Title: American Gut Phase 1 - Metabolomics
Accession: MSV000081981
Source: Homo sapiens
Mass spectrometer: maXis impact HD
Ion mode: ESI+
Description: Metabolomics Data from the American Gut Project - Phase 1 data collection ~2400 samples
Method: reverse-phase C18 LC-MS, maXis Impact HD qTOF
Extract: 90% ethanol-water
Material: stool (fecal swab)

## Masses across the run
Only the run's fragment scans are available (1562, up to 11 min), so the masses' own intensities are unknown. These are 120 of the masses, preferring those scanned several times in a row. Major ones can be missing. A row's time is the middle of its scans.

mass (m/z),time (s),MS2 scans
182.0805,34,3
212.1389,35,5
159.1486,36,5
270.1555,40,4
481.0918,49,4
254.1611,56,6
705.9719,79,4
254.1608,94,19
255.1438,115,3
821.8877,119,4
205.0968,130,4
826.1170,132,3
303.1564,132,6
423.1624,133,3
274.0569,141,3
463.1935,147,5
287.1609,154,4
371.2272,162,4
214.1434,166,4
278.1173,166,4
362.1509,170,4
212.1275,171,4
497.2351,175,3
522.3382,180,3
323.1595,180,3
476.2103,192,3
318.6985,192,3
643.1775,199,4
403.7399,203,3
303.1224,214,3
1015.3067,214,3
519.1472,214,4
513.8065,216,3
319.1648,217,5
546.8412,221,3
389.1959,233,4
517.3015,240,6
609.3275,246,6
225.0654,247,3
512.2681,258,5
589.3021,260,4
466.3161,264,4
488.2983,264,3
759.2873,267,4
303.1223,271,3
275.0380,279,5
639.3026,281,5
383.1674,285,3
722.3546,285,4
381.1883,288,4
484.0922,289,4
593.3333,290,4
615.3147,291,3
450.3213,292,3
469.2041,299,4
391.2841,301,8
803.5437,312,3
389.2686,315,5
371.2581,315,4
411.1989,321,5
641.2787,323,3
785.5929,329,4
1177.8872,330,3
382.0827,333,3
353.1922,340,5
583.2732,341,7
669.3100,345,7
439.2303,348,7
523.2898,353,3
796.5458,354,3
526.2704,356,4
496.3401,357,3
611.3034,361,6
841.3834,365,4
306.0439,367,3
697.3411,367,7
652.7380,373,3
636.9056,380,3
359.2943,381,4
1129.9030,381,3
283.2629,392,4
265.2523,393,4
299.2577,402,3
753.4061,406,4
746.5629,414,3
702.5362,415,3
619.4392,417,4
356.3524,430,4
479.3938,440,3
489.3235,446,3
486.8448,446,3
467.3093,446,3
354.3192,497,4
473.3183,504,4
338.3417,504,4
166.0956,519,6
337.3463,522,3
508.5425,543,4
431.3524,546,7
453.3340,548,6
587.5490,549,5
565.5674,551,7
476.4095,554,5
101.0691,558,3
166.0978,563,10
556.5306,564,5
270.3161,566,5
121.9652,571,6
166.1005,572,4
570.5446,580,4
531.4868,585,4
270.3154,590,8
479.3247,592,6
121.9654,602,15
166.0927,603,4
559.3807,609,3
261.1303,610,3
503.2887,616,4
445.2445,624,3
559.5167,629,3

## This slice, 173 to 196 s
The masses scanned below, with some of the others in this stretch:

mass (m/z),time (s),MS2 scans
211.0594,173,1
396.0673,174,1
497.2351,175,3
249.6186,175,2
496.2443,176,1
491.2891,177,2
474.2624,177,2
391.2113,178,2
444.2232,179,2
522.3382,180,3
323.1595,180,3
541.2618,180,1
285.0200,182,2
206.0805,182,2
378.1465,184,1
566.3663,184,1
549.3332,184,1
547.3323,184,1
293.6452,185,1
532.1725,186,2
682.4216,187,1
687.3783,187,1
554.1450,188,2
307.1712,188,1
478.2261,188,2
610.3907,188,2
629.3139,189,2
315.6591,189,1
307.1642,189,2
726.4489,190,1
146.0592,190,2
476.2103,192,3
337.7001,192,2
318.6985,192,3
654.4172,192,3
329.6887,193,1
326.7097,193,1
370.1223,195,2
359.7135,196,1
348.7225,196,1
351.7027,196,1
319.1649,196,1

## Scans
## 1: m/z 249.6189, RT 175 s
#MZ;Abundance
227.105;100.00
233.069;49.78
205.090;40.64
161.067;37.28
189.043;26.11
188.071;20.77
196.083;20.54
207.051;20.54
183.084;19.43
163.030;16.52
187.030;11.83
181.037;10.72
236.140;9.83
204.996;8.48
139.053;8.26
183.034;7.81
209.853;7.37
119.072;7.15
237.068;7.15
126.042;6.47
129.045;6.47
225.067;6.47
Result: Not annotated.

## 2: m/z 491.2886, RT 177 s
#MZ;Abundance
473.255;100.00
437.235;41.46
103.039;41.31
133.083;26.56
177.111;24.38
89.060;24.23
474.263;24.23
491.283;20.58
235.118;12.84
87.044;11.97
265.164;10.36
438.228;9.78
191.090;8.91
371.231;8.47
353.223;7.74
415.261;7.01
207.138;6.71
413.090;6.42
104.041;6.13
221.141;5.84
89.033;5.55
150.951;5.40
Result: Low-mass fragments fit 103.039 C4H7O3+, 89.060 C4H9O2+, 87.044 C4H7O2+. Possible markers: 89.060 (polyethylene glycol unit).

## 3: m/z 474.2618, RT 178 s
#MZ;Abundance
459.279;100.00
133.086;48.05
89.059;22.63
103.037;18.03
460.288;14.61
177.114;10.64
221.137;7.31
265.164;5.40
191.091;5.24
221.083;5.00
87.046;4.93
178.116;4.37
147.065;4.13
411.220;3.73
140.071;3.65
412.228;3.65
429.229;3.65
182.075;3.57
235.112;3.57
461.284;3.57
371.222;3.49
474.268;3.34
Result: Low-mass fragments fit 133.086 C6H13O3+, 89.059 C4H9O2+. Possible markers: 133.086 (polyethylene glycol unit), 89.059 (polyethylene glycol unit).

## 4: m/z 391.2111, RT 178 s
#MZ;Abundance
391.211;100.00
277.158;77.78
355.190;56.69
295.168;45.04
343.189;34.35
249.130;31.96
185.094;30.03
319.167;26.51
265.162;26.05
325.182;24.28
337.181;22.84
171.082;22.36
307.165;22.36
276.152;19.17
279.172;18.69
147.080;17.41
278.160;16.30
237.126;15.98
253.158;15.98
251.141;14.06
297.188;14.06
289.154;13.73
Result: Losses from the precursor: 2 H2O to 355.190. Likely formula C22H30O6 ([M+H]+, ion C22H31O6+). Estimated probability 0.80.
Ranked candidates for C22H30O6 [M+H]+:
  Methyl 20-dihydroprednisolonate, COC(=O)C(O)C1(O)CCC2C3CCC4=CC(=O)C=CC4(C)C3C(O)CC21C: 0.07
  CC1CC2C3CC(O)C4=CC(=O)CCC4(C)C34OC4CC2(C)C1(O)C(=O)CO: 0.04
  CC12C(CO)=CC(=O)C=C1CCC1C2C(O)CC2(C)C1CCC2(O)C(=O)CO: 0.04
  CC12C=CC(=O)C=C1CCC1C2C(O)CC2(C)C1CCC2(OCO)C(=O)CO: 0.04
  something else: 0.81

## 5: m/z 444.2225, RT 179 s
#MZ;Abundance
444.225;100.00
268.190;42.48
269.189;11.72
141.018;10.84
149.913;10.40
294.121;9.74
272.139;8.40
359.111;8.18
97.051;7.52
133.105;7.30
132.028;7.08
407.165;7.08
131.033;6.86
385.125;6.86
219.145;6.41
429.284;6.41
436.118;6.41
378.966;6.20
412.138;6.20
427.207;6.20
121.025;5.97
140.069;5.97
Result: Losses from the precursor: C6H8O6 to 268.190. Low-mass fragments fit 141.018 C6H5O4+.

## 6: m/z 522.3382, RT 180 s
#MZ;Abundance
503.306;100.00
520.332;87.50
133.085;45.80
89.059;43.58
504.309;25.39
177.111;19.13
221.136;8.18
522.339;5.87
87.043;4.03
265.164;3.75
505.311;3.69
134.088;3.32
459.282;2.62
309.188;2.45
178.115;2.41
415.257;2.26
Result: Low-mass fragments fit 133.085 C6H13O3+, 89.059 C4H9O2+. Possible markers: 133.085 (polyethylene glycol unit), 89.059 (polyethylene glycol unit).

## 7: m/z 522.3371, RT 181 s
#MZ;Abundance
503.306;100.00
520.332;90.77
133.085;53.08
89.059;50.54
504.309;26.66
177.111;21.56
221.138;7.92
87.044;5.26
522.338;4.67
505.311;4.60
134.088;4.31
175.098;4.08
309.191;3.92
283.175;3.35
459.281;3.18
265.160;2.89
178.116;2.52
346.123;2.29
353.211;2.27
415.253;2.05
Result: Low-mass fragments fit 89.059 C4H9O2+, 87.044 C4H7O2+. Possible markers: 89.059 (polyethylene glycol unit).

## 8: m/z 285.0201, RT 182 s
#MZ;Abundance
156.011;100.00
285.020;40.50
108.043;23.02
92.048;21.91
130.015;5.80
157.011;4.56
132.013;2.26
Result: [M+H]+ of C10H9ClN4O2S; best candidate, uncertain: Sulfaclozine, Nc1ccc(S(=O)(=O)Nc2cncc(Cl)n2)cc1. Estimated probability 0.52. Class: Benzene and substituted derivatives. A better scan would help confirm this.
Ranked candidates for C10H9ClN4O2S [M+H]+:
  Sulfaclozine, Nc1ccc(S(=O)(=O)Nc2cncc(Cl)n2)cc1: 0.52
  Sulfachloropyridazine, Nc1ccc(S(=O)(=O)Nc2ccc(Cl)nn2)cc1: 0.33
  sulfachlorpyrazine, Nc1ccc(S(=O)(=O)Nc2cnc(Cl)cn2)cc1: 0.03
  something else: 0.12

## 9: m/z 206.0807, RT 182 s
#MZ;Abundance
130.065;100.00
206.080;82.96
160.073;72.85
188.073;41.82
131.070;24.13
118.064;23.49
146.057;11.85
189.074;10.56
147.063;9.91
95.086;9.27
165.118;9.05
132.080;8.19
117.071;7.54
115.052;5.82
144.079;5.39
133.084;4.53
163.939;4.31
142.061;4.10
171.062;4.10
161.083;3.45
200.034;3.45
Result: Composition C11H12NO3+; not identified further. A better scan would help confirm this.

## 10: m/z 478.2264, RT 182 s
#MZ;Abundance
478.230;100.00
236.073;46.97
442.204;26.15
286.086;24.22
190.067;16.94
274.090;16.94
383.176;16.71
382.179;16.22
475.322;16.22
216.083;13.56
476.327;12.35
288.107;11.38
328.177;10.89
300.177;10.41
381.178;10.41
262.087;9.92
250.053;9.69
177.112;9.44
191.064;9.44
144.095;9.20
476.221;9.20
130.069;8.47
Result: Losses from the precursor: 2 H2O to 442.204.

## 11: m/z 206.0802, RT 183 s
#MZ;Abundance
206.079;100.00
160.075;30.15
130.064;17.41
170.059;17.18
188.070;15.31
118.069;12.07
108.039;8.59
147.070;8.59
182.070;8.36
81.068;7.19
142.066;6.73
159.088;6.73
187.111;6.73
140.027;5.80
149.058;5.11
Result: Losses from the precursor: 2 H2O to 170.059, CH2O2 to 160.075. Tentatively Indolelactic acid, O=C(O)C(O)Cc1c[nH]c2ccccc12 or a related isomer (C11H11NO3, [M+H]+). Estimated probability 0.57. Class: Indoles and derivatives.
Ranked candidates for C11H11NO3 [M+H]+:
  Indolelactic acid, O=C(O)C(O)Cc1c[nH]c2ccccc12: 0.33
  something else: 0.67

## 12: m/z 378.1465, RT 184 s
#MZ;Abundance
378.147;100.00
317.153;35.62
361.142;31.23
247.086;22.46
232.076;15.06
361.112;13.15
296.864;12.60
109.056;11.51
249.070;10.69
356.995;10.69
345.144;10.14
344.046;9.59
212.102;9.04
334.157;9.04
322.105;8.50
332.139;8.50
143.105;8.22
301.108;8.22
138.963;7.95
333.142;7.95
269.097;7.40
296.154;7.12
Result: Losses from the precursor: CO2 to 334.157, CH2O2 to 332.139.

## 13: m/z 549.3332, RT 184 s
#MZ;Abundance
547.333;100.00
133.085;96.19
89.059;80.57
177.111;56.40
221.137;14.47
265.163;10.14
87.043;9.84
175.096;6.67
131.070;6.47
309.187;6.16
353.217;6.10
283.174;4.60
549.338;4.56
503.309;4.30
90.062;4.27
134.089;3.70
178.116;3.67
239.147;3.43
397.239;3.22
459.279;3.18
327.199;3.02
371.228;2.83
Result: Low-mass fragments fit 89.059 C4H9O2+, 87.043 C4H7O2+. Possible markers: 89.059 (polyethylene glycol unit).

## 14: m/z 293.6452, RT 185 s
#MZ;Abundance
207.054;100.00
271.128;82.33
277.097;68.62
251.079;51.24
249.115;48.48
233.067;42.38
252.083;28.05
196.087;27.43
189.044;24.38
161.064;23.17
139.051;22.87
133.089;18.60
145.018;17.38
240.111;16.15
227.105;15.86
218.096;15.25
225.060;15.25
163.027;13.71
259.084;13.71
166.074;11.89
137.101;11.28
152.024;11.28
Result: No annotation.

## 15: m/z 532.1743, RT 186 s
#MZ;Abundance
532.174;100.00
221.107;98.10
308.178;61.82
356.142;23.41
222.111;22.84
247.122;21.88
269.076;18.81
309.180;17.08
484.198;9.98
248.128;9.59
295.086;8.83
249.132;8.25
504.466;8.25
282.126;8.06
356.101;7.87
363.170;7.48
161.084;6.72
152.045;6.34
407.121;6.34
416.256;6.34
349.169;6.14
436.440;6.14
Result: Losses from the precursor: C6H8O6 to 356.142. Low-mass fragments fit 152.045 C6H6N3O2+. Formula candidates: C25H30N3O8S+ 0.16.

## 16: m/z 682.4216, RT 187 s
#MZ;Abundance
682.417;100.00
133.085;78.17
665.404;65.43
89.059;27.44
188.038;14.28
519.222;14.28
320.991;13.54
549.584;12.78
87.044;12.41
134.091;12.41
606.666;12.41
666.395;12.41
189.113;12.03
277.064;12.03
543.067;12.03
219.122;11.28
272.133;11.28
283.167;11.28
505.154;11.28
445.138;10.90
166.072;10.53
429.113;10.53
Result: Best ion formula, uncertain: C29H64NO16+. A better scan would help confirm this.

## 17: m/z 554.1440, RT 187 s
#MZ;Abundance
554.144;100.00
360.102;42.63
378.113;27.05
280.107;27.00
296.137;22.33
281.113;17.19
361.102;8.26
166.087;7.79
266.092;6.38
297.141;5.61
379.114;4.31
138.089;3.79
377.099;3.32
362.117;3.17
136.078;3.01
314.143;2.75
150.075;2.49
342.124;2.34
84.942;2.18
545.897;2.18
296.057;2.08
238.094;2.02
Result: Losses from the precursor: C6H8O6 to 378.113. Likely formula C23H27N3O11S ([M+H]+, ion C23H28N3O11S+). Estimated probability 0.74. Class: Benzimidazoles.

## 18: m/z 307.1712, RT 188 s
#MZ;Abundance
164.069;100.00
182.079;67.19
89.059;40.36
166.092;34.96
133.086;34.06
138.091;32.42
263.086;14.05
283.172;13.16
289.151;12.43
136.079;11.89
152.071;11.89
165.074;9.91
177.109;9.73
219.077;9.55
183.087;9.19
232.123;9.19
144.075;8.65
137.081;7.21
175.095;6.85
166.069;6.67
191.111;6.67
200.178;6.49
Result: Low-mass fragments fit 89.059 C4H9O2+. Possible markers: 89.059 (polyethylene glycol unit).

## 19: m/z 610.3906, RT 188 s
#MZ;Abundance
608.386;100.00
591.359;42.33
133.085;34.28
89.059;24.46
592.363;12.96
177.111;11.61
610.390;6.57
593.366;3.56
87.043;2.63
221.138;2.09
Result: [M+NH4]+ of C26H54O14; best candidate, uncertain: HO-PEG13-OH, OCCOCCOCCOCCOCCOCCOCCOCCOCCOCCOCCOCCOCCO. What was isolated is the M+2 isotope of that ion. Estimated probability 0.53.

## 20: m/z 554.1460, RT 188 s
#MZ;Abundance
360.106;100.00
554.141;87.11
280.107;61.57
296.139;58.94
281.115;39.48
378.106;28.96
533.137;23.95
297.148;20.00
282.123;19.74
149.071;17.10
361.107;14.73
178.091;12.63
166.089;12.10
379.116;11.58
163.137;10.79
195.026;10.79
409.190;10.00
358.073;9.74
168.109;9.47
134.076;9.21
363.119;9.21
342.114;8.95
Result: Likely formula C23H27N3O11S ([M+H]+, ion C23H28N3O11S+). Estimated probability 0.72. Class: Benzimidazoles. A better scan would help confirm this.

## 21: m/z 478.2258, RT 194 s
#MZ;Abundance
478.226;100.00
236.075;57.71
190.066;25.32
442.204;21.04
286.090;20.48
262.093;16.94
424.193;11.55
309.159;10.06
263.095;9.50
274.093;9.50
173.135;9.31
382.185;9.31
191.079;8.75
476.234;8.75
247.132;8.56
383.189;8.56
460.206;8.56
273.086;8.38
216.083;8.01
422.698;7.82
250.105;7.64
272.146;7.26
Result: Losses from the precursor: 2 H2O to 442.204, 3 H2O to 424.193.

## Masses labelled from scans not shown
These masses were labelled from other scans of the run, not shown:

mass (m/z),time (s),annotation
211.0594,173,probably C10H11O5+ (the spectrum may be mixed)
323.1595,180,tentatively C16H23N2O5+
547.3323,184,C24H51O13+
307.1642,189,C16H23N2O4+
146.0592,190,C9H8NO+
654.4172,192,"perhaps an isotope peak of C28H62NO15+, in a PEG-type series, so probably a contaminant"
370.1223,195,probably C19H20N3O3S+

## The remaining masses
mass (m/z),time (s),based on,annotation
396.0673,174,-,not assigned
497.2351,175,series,"probably a PEG-type polymer or detergent, in a series 44.026 Da apart in neutral mass"
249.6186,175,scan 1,not assigned
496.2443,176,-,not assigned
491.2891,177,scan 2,not assigned
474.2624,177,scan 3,not assigned
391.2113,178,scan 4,probably C22H30O6 [M+H]+
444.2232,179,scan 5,not assigned
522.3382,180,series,"probably a PEG-type polymer or detergent, in a series 44.026 Da apart in neutral mass"
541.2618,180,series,"probably a PEG-type polymer or detergent, in a series 44.026 Da apart in neutral mass"
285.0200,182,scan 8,"tentatively Sulfaclozine, C10H9ClN4O2S [M+H]+, often an added standard"
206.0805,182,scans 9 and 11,"tentatively Indolelactic acid or an isomer, C11H11NO3 [M+H]+"
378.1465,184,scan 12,not assigned
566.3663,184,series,"probably a PEG-type polymer or detergent, in a series 44.026 Da apart in neutral mass"
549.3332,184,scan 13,not assigned
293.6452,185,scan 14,not assigned
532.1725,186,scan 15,not assigned
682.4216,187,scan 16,tentatively C29H64NO16+
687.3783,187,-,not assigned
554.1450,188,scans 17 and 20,probably C23H27N3O11S [M+H]+
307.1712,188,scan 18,not assigned
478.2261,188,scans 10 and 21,not assigned
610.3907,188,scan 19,"perhaps an isotope peak of C26H58NO14+, in a PEG-type series, so probably a contaminant"
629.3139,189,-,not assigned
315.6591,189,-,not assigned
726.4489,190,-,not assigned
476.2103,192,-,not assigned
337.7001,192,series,"probably a PEG-type polymer or detergent, in a series 44.026 Da apart in neutral mass"
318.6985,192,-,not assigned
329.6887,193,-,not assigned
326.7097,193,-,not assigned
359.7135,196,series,"probably a PEG-type polymer or detergent, in a series 44.026 Da apart in neutral mass"
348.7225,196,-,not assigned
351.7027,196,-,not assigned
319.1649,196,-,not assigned